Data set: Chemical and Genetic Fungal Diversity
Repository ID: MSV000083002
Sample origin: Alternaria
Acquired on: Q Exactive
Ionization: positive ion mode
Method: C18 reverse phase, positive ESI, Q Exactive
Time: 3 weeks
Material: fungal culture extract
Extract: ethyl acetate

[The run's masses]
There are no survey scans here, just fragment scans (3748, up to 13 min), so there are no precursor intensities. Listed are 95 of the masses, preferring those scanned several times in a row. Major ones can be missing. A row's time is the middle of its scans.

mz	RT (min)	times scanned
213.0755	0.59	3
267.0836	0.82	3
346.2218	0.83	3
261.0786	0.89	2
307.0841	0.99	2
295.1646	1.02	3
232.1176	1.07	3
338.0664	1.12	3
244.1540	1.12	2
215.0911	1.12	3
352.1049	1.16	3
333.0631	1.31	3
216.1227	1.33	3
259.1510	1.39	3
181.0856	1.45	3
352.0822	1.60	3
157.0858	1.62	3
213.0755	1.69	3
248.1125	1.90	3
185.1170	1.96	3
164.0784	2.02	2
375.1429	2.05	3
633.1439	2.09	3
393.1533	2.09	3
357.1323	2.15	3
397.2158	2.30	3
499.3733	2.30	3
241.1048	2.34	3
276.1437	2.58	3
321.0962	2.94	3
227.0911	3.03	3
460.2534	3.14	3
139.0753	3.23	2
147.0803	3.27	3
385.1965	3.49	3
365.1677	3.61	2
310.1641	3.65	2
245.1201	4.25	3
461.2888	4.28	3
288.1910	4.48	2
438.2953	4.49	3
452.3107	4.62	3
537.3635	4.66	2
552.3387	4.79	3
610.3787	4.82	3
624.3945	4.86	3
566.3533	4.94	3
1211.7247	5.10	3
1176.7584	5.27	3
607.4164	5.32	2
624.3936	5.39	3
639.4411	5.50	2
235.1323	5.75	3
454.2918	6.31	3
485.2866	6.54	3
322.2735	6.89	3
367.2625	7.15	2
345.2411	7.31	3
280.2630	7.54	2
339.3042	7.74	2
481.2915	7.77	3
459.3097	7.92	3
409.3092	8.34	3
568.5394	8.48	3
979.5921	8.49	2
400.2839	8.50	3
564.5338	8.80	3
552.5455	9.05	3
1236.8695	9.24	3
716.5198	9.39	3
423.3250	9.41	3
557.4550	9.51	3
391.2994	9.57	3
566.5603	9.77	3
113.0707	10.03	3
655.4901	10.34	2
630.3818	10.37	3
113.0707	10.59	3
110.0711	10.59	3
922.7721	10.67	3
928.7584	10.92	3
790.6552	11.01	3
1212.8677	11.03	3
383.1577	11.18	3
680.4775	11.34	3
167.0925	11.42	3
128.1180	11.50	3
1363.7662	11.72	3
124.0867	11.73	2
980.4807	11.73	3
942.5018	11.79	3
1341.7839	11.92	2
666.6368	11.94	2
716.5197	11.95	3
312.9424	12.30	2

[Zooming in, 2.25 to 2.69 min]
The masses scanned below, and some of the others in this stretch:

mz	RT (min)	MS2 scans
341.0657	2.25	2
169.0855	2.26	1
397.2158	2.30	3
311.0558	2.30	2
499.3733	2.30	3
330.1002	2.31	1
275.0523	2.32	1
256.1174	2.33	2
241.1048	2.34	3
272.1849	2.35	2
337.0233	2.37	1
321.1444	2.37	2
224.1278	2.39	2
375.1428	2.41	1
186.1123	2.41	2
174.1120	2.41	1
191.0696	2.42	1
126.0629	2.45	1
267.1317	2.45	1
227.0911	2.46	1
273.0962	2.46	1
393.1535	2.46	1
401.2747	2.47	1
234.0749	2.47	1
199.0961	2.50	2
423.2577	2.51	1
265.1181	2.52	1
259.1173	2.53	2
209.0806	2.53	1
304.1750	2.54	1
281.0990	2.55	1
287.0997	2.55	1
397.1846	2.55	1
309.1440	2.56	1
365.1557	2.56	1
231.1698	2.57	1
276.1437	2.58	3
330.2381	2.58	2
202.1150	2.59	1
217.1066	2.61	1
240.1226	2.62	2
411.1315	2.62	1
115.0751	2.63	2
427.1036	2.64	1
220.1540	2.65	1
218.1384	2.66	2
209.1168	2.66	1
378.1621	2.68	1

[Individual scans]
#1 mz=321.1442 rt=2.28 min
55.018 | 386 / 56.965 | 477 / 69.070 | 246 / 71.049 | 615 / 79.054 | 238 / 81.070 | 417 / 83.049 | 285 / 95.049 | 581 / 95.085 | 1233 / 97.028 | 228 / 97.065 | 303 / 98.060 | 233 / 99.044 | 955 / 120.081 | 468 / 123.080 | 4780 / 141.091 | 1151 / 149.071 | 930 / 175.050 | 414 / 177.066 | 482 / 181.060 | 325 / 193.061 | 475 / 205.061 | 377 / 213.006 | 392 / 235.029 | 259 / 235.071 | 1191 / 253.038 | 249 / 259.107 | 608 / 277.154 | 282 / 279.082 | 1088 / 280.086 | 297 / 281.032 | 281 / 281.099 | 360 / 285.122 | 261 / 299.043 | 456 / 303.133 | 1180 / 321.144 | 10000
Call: Formula only (level 4): C16H20N2O5, [M+H]+.
Fragment ions:
  55.018 C3H3O+
  69.070 C5H9+
  71.049 C4H7O+
  79.054 C6H7+
  81.070 C6H9+
  83.049 C5H7O+
  95.049 C6H7O+
  95.085 C7H11+
  97.028 C5H5O2+
  97.065 C6H9O+
  98.060 C5H8NO+
  99.044 C5H7O2+
  120.081 C8H10N+
  123.080 C8H11O+
  141.091 C8H13O2+
  149.071 C8H9N2O+
  175.050 C9H7N2O2+
  177.066 C9H9N2O2+
  181.060 C8H9N2O3+
  193.061 C9H9N2O3+
  205.061 C10H9N2O3+
  235.071 C11H11N2O4+
  259.107 C14H15N2O3+
  277.154 C15H21N2O3+
  285.122 C16H17N2O3+
  303.133 C16H19N2O4+
  321.144 precursor

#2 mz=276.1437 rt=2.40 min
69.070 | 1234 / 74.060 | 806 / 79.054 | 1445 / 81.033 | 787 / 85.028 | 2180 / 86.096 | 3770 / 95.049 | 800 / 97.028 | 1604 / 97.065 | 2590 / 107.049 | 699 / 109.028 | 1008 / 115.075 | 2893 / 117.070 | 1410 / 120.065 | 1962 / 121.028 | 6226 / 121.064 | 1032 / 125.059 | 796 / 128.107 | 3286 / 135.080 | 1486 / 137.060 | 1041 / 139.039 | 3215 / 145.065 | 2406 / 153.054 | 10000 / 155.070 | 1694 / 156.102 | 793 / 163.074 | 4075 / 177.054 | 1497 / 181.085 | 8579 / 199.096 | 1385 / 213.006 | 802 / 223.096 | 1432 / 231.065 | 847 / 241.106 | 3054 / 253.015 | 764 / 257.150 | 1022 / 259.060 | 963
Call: Best ion formula, uncertain: C12H22NO6+. This ion alone may not settle the call.
Fragment ions:
  69.070 C5H9+
  79.054 C6H7+
  81.033 C5H5O+
  85.028 C4H5O2+
  95.049 C6H7O+
  97.028 C5H5O2+
  97.065 C6H9O+
  107.049 C7H7O+
  109.028 C6H5O2+
  115.075 C6H11O2+
  117.070 C9H9+
  121.028 C7H5O2+
  121.064 C8H9O+
  125.059 C7H9O2+
  135.080 C9H11O+
  137.060 C8H9O2+
  139.039 C7H7O3+
  145.065 C10H9O+
  155.070 C8H11O3+
  156.102 C8H14NO2+
  163.074 C10H11O2+
  177.054 C10H9O3+
  181.085 C10H13O3+
  199.096 C10H15O4+
  223.096 C12H15O4+
  241.106 C12H17O5+

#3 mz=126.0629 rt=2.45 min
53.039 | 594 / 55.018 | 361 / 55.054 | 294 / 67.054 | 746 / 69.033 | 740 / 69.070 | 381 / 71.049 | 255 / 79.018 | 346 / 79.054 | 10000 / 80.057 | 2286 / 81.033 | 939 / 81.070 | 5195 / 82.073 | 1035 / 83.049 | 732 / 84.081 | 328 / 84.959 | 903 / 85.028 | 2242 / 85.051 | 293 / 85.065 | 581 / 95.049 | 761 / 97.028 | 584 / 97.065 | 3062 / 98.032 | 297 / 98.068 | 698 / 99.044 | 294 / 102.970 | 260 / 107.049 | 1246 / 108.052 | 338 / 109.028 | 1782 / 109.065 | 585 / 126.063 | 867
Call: C7H9O2+; most likely C7H8O2 as [M+H]+. No structure assigned. The selected precursor is its M+1 isotope peak.

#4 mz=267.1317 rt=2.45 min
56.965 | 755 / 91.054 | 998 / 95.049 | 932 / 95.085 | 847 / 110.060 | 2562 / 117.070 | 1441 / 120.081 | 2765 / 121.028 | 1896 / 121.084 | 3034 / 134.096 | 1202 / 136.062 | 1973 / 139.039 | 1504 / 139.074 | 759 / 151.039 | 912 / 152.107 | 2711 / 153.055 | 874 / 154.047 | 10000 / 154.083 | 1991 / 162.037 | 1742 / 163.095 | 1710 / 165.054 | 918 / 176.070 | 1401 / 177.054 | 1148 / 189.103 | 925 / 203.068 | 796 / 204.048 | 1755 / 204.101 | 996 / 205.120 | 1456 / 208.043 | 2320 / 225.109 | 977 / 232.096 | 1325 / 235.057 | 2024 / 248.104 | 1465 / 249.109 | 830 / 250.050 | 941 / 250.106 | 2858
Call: Precursor loses NH3 to 250.106, C3H9NO2 to 176.070. Low-mass fragments fit 152.107 C9H14NO+, 136.062 C5H6N5+, 134.096 C9H12N+, 117.070 C9H9+, 110.060 C6H8NO+, 95.085 C7H11+, 95.049 C6H7O+. Possible markers: 136.062 (protonated adenine).

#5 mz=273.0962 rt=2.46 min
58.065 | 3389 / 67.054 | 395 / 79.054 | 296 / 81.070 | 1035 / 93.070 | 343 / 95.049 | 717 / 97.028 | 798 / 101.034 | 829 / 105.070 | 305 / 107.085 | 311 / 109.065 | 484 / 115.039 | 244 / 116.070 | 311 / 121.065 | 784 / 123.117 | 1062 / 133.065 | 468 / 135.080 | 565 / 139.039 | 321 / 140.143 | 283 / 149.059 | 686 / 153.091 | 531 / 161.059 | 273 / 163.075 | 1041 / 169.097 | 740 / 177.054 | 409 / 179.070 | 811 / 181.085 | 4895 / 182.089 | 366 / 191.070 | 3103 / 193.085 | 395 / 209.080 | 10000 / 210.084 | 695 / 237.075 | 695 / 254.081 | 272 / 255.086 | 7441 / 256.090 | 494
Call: C12H17O7+; most likely C12H16O7 as [M+H]+. No structure assigned.
Fragment ions:
  81.070 C6H9+
  95.049 C6H7O+
  97.028 C5H5O2+
  109.065 C7H9O+
  121.065 C8H9O+
  123.117 C9H15+
  133.065 C9H9O+
  135.080 C9H11O+
  149.059 C9H9O2+
  153.091 C9H13O2+
  163.075 C10H11O2+
  177.054 C10H9O3+
  179.070 C10H11O3+
  181.085 C10H13O3+
  191.070 C11H11O3+
  209.080 C11H13O4+
  237.075 C12H13O5+
  255.086 C12H15O6+

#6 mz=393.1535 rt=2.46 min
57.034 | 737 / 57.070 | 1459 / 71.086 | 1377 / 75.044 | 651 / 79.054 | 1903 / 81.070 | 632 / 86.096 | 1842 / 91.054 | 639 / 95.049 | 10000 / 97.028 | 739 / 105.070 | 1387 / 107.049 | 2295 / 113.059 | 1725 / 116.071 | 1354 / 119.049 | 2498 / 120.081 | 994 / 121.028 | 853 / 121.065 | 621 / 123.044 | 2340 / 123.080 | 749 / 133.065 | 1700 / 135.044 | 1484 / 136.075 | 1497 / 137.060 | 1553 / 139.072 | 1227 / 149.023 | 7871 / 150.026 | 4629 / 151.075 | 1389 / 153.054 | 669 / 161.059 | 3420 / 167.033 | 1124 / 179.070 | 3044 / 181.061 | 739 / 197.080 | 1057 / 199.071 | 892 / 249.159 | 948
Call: Low-mass fragments fit 153.054 C8H9O3+, 137.060 C8H9O2+, 136.075 C8H10NO+, 123.080 C8H11O+, 123.044 C7H7O2+, 121.065 C8H9O+, 120.081 C8H10N+, 116.071 C5H10NO2+, 113.059 C6H9O2+, 107.049 C7H7O+, 105.070 C8H9+, 97.028 C5H5O2+, 95.049 C6H7O+, 91.054 C7H7+, 86.096 C5H12N+, 81.070 C6H9+, 79.054 C6H7+, 75.044 C3H7O2+, 71.086 C5H11+, 57.070 C4H9+, 57.034 C3H5O+. Possible markers: 86.096 (leucine or isoleucine immonium).

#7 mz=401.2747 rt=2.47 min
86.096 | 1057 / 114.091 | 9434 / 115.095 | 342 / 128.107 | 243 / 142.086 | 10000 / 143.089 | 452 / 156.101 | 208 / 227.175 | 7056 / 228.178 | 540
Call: C19H37N4O5+; most likely C19H36N4O5 as [M+H]+. No structure assigned. This ion alone may not settle the call.
Fragment ions:
  86.096 C5H12N+
  114.091 C6H12NO+
  142.086 C7H12NO2+
  227.175 C12H23N2O2+

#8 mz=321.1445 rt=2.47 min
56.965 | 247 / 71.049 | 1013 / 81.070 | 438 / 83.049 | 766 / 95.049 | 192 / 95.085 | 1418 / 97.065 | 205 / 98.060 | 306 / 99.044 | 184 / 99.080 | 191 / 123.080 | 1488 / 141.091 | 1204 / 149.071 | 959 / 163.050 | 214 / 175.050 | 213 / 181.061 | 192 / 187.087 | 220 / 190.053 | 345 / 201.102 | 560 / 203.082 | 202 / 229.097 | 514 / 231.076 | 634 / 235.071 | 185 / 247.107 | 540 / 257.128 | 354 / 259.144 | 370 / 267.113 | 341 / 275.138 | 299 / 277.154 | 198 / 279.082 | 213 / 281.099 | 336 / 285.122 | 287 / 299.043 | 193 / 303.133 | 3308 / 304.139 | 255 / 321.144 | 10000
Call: C16H21N2O5+; most likely C16H20N2O5 as [M+H]+. No structure assigned. A better scan would help confirm this.
Fragment ions:
  71.049 C4H7O+
  81.070 C6H9+
  83.049 C5H7O+
  95.049 C6H7O+
  95.085 C7H11+
  97.065 C6H9O+
  98.060 C5H8NO+
  99.044 C5H7O2+
  99.080 C6H11O+
  123.080 C8H11O+
  141.091 C8H13O2+
  149.071 C8H9N2O+
  163.050 C8H7N2O2+
  175.050 C9H7N2O2+
  181.061 C8H9N2O3+
  187.087 C11H11N2O+
  201.102 C12H13N2O+
  203.082 C11H11N2O2+
  229.097 C13H13N2O2+
  231.076 C12H11N2O3+
  235.071 C11H11N2O4+
  247.107 C13H15N2O3+
  257.128 C15H17N2O2+
  259.144 C15H19N2O2+
  267.113 C16H15N2O2+
  275.138 C15H19N2O3+
  277.154 C15H21N2O3+
  285.122 C16H17N2O3+
  303.133 C16H19N2O4+
  321.144 precursor

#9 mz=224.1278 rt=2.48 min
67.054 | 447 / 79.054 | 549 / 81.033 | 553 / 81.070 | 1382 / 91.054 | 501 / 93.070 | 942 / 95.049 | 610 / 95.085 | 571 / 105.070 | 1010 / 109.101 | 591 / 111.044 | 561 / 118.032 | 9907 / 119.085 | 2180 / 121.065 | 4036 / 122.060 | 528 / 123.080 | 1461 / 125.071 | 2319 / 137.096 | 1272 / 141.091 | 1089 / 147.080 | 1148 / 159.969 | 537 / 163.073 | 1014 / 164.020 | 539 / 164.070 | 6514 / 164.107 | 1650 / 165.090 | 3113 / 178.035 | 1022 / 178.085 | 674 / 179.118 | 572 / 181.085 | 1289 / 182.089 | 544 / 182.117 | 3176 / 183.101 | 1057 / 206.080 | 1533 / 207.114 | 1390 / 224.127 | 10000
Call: Composition C12H18NO3+; not identified further. A better scan would help confirm this.
Fragment ions:
  67.054 C5H7+
  79.054 C6H7+
  81.033 C5H5O+
  81.070 C6H9+
  91.054 C7H7+
  93.070 C7H9+
  95.049 C6H7O+
  95.085 C7H11+
  105.070 C8H9+
  109.101 C8H13+
  111.044 C6H7O2+
  119.085 C9H11+
  121.065 C8H9O+
  122.060 C7H8NO+
  123.080 C8H11O+
  137.096 C9H13O+
  141.091 C8H13O2+
  147.080 C10H11O+
  164.070 C9H10NO2+
  164.107 C10H14NO+
  165.090 C10H13O2+
  181.085 C10H13O3+
  182.117 C10H16NO2+
  183.101 C10H15O3+
  224.127 precursor

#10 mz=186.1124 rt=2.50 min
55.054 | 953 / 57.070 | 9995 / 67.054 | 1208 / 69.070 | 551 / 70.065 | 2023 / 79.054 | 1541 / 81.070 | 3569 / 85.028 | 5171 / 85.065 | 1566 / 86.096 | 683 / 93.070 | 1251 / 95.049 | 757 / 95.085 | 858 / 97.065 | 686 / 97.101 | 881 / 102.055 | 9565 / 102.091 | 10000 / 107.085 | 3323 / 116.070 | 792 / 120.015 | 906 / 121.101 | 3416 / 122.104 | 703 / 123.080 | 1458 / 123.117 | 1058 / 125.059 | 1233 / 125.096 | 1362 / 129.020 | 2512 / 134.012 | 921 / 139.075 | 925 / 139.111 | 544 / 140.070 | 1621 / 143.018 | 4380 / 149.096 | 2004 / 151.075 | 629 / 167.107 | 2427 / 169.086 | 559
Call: C9H16NO3+; most likely C9H15NO3 as [M+H]+. No structure assigned.
Ranked candidates for C9H15NO3 [M+H]+:
  CC(=O)CC(=O)NC(=O)CC(C)C (in silico) 0.07
  2-methyl-N-(3-oxobutanoyl)butanamide, CCC(C)C(=O)NC(=O)CC(C)=O 0.06
  N-(3-oxobutanoyl)pentanamide, CCCCC(=O)NC(=O)CC(C)=O 0.04
  something else 0.83
Fragment ions:
  55.054 C4H7+
  57.070 C4H9+
  67.054 C5H7+
  69.070 C5H9+
  70.065 C4H8N+
  79.054 C6H7+
  81.070 C6H9+
  85.028 C4H5O2+
  85.065 C5H9O+
  86.096 C5H12N+
  93.070 C7H9+
  95.049 C6H7O+
  95.085 C7H11+
  97.065 C6H9O+
  97.101 C7H13+
  102.055 C4H8NO2+
  102.091 C5H12NO+
  107.085 C8H11+
  116.070 C5H10NO2+
  123.080 C8H11O+
  125.059 C7H9O2+
  125.096 C8H13O+
  139.075 C8H11O2+
  140.070 C7H10NO2+
  151.075 C9H11O2+
  169.086 C9H13O3+

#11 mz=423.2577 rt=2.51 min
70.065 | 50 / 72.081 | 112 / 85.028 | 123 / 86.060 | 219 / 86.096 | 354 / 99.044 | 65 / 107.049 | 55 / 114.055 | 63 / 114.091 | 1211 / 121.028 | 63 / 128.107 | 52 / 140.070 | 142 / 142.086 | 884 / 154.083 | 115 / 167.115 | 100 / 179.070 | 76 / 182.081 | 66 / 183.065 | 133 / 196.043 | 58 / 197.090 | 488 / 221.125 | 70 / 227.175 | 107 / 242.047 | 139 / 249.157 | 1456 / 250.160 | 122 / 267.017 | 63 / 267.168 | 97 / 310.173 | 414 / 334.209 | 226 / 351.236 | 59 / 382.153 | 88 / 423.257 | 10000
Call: Elutes with scan 7, and the two masses fit one molecule, C19H36N4O5, as [M+H]+ there and [M+Na]+ here. So this ion is probably C19H36N4NaO5+.
Fragment ions:
  72.081 C4H10N+
  85.028 C4H5O2+
  86.060 C4H8NO+
  86.096 C5H12N+
  99.044 C5H7O2+
  114.055 C5H8NO2+
  114.091 C6H12NO+
  121.028 C7H5O2+
  140.070 C7H10NO2+
  142.086 C7H12NO2+
  154.083 C6H13NNaO2+
  167.115 C7H16N2NaO+
  179.070 C10H11O3+
  182.081 C9H12NO3+
  183.065 C9H11O4+
  197.090 C7H14N2NaO3+
  221.125 C10H18N2NaO2+
  227.175 C12H23N2O2+
  249.157 C12H22N2NaO2+
  267.168 C12H24N2NaO3+
  310.173 C13H25N3NaO4+
  334.209 C16H29N3NaO3+
  351.236 C16H32N4NaO3+
  423.257 precursor

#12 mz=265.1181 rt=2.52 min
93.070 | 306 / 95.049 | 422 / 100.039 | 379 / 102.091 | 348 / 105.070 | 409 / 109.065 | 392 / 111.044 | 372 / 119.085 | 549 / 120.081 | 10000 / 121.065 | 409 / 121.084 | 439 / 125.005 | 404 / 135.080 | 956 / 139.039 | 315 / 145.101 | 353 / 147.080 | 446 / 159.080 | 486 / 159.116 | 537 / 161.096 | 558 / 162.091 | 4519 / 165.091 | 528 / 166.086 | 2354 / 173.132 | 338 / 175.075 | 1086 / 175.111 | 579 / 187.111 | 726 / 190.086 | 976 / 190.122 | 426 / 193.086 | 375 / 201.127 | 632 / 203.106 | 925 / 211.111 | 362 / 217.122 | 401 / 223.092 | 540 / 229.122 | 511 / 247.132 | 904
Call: C13H17N2O4+; most likely C13H16N2O4 as [M+H]+. No structure assigned. Class: Carboxylic acids and derivatives.
Ranked candidates for C13H16N2O4 [M+H]+:
  2-[[(2S)-2-acetamido-3-phenylpropanoyl]amino]acetic acid, CC(=O)NC(Cc1ccccc1)C(=O)NCC(=O)O 0.20
  2-[(2-acetamidoacetyl)amino]-3-phenylpropanoic acid, CC(=O)NCC(=O)NC(Cc1ccccc1)C(=O)O 0.06
  something else 0.74
Fragment ions:
  95.049 C6H7O+
  105.070 C8H9+
  119.085 C9H11+
  120.081 C8H10N+
  121.065 C8H9O+
  135.080 C9H11O+
  147.080 C10H11O+
  159.080 C11H11O+
  159.116 C12H15+
  161.096 C11H13O+
  162.091 C10H12NO+
  165.091 C10H13O2+
  166.086 C9H12NO2+
  175.075 C11H11O2+
  175.111 C12H15O+
  190.086 C11H12NO2+
  190.122 C12H16NO+

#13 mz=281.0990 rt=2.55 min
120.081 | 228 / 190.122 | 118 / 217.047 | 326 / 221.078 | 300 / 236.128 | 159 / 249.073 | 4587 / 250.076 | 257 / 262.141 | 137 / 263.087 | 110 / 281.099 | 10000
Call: C12H18NaO6+; most likely C12H18O6 as [M+Na]+. No structure assigned.
Fragment ions:
  221.078 C10H14NaO4+
  249.073 C11H14NaO5+
  281.099 precursor

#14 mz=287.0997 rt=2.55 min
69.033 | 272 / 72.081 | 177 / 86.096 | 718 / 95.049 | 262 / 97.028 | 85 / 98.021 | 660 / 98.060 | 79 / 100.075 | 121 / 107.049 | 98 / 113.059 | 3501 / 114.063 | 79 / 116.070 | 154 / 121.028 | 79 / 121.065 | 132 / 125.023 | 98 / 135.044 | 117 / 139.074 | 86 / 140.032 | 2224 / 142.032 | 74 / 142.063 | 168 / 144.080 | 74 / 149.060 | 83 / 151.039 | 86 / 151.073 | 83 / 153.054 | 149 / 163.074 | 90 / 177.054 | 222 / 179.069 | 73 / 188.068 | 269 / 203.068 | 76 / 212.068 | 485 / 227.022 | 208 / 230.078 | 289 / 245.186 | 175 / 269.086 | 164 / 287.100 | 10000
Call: Appears at about the same time as scan 12, and the two masses fit one molecule, C13H16N2O4, as [M+H]+ there and [M+Na]+ here. So this ion is probably C13H16N2NaO4+.
Ranked candidates for C13H16N2O4 [M+Na]+:
  2-[[(2S)-2-acetamido-3-phenylpropanoyl]amino]acetic acid, CC(=O)NC(Cc1ccccc1)C(=O)NCC(=O)O 0.13
  something else 0.87
Fragment ions:
  69.033 C4H5O+
  72.081 C4H10N+
  86.096 C5H12N+
  95.049 C6H7O+
  98.021 C2H5NNaO2+
  113.059 C6H9O2+
  116.070 C5H10NO2+
  140.032 C4H7NNaO3+
  142.063 C8H9NNa+
  153.054 C8H9O3+
  177.054 C10H9O3+
  188.068 C9H11NNaO2+
  212.068 C11H11NNaO2+
  230.078 C11H13NNaO3+
  287.100 precursor

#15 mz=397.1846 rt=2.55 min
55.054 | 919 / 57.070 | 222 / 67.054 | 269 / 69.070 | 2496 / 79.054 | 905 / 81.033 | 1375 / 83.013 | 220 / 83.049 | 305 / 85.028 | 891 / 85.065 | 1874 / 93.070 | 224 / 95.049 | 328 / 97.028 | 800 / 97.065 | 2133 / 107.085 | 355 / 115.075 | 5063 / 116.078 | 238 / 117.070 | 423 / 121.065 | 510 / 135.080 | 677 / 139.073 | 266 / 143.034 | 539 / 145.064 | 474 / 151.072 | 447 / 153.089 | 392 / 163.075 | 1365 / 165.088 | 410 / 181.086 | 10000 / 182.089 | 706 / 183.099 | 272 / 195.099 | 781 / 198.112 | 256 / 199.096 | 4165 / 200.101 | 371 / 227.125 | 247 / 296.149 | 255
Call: Composition C20H29O8+; not identified further.
Fragment ions:
  55.054 C4H7+
  69.070 C5H9+
  79.054 C6H7+
  81.033 C5H5O+
  85.028 C4H5O2+
  85.065 C5H9O+
  97.028 C5H5O2+
  97.065 C6H9O+
  115.075 C6H11O2+
  117.070 C9H9+
  121.065 C8H9O+
  135.080 C9H11O+
  143.034 C6H7O4+
  145.064 C10H9O+
  163.075 C10H11O2+
  181.086 C10H13O3+
  199.096 C10H15O4+

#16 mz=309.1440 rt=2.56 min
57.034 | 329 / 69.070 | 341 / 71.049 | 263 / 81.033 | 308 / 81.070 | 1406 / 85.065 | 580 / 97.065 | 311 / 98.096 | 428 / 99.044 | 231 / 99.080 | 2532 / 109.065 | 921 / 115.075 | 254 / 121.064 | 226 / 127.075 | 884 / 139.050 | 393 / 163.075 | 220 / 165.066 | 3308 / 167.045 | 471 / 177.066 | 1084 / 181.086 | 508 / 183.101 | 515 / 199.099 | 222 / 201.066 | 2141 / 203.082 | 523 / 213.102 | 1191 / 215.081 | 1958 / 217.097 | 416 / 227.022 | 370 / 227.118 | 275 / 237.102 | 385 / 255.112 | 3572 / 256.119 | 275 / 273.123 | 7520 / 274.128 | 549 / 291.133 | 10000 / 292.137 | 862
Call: C15H21N2O5+; most likely C15H20N2O5 as [M+H]+. No structure assigned.
Fragment ions:
  81.070 C6H9+
  85.065 C5H9O+
  98.096 C6H12N+
  99.080 C6H11O+
  109.065 C7H9O+
  127.075 C7H11O2+
  165.066 C8H9N2O2+
  167.045 C7H7N2O3+
  177.066 C9H9N2O2+
  181.086 C10H13O3+
  183.101 C10H15O3+
  203.082 C11H11N2O2+
  213.102 C13H13N2O+
  215.081 C12H11N2O2+
  217.097 C12H13N2O2+
  255.112 C15H15N2O2+
  273.123 C15H17N2O3+
  291.133 C15H19N2O4+

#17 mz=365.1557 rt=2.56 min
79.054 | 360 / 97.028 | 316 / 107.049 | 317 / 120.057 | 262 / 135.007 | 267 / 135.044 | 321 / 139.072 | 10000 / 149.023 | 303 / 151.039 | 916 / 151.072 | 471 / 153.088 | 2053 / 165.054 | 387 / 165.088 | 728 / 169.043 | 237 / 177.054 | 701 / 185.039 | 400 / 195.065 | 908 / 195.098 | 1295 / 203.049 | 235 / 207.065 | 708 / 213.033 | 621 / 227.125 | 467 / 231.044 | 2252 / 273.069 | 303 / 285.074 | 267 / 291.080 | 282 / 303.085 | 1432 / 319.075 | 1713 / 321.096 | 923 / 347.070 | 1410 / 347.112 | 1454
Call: Best ion formula, uncertain: C15H21N6O5+.
Fragment ions:
  151.039 C8H7O3+
  165.088 C6H9N6+
  177.054 C10H9O3+
  195.065 C10H11O4+
  195.098 C7H11N6O+
  207.065 C11H11O4+
  227.125 C8H15N6O2+
  303.085 C14H13N3O5+•

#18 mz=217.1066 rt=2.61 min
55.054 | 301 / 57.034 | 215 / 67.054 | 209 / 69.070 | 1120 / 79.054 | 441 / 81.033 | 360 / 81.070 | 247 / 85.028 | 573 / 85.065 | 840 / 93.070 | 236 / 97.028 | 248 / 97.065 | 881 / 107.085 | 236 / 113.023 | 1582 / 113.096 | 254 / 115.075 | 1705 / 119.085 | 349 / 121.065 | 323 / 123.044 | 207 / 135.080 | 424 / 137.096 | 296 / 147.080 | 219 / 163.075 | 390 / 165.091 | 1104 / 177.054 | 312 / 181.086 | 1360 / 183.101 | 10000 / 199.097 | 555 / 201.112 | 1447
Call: Best ion formula, uncertain: C10H17O5+.

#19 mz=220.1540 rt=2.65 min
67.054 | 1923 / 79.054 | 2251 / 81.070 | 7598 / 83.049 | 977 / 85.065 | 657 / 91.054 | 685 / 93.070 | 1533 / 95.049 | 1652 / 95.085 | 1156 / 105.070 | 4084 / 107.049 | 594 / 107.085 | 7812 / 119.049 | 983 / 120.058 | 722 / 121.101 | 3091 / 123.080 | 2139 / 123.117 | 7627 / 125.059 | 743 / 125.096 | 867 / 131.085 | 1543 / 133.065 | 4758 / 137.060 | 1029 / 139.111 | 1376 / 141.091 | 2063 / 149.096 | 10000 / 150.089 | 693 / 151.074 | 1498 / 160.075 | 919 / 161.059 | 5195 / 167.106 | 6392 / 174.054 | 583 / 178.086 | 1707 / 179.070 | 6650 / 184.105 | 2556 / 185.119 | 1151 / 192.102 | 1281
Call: C10H22NO4+; most likely C10H18O4 as [M+NH4]+. No structure assigned.
Fragment ions:
  67.054 C5H7+
  79.054 C6H7+
  81.070 C6H9+
  83.049 C5H7O+
  85.065 C5H9O+
  91.054 C7H7+
  93.070 C7H9+
  95.049 C6H7O+
  95.085 C7H11+
  105.070 C8H9+
  107.049 C7H7O+
  107.085 C8H11+
  119.049 C8H7O+
  121.101 C9H13+
  123.080 C8H11O+
  123.117 C9H15+
  125.059 C7H9O2+
  125.096 C8H13O+
  131.085 C10H11+
  139.111 C9H15O+
  141.091 C8H13O2+
  149.096 C10H13O+
  167.106 C10H15O2+

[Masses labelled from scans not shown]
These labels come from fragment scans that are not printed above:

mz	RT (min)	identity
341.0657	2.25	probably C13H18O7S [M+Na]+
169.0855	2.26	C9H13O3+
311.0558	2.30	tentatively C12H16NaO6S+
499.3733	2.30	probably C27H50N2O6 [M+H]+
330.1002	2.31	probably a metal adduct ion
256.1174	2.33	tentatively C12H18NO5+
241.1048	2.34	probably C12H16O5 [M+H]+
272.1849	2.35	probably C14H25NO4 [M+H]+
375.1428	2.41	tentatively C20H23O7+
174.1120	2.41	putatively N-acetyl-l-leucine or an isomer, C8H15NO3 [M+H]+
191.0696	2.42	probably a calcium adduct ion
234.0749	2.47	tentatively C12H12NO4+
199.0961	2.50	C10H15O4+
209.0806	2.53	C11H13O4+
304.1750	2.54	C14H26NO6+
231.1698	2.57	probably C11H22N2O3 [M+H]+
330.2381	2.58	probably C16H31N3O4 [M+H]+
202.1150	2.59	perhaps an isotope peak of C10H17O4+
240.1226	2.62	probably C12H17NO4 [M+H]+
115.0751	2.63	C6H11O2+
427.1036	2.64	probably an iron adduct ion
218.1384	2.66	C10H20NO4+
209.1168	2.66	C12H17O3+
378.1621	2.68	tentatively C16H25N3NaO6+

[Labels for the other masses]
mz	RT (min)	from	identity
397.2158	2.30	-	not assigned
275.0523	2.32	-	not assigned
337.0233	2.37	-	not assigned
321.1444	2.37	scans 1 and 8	probably C16H20N2O5 [M+H]+
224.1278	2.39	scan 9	probably C12H18NO3+
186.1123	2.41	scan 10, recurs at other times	probably C9H15NO3 [M+H]+ (perhaps background, or a peak's tail)
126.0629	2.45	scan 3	perhaps an isotope peak of C7H9O2+
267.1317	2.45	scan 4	not assigned
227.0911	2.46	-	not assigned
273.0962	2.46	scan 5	probably C12H16O7 [M+H]+
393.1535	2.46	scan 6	not assigned
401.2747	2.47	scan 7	probably C19H36N4O5 [M+H]+
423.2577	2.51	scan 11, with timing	probably [M+Na]+ of the molecule that gives 401.2747 (C19H36N4O5)
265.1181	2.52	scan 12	probably C13H16N2O4 [M+H]+
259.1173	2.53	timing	probably [M+H]+ of the molecule that gives 281.0990 (C12H18O6)
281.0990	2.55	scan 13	probably C12H18O6 [M+Na]+
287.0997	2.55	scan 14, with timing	probably [M+Na]+ of the molecule that gives 265.1181 (C13H16N2O4)
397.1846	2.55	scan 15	C20H29O8+
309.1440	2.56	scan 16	probably C15H20N2O5 [M+H]+
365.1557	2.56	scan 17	tentatively C15H21N6O5+
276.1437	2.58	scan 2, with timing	probably [M+NH4]+ of the molecule that gives 281.0990 (C12H18O6)
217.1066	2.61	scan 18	tentatively C10H17O5+
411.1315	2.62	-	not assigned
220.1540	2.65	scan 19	probably C10H18O4 [M+NH4]+

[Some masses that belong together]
- At 2.47 min, 2 masses probably come from one molecule, C19H36N4O5: 401.2747 [M+H]+ and 423.2577 [M+Na]+.
- At 2.52 min, 2 masses probably come from one molecule, C13H16N2O4: 265.1181 [M+H]+ and 287.0997 [M+Na]+.
- At 2.55 min, 3 masses probably come from one molecule, C12H18O6: 281.0990 [M+Na]+, 259.1173 [M+H]+ and 276.1437 [M+NH4]+.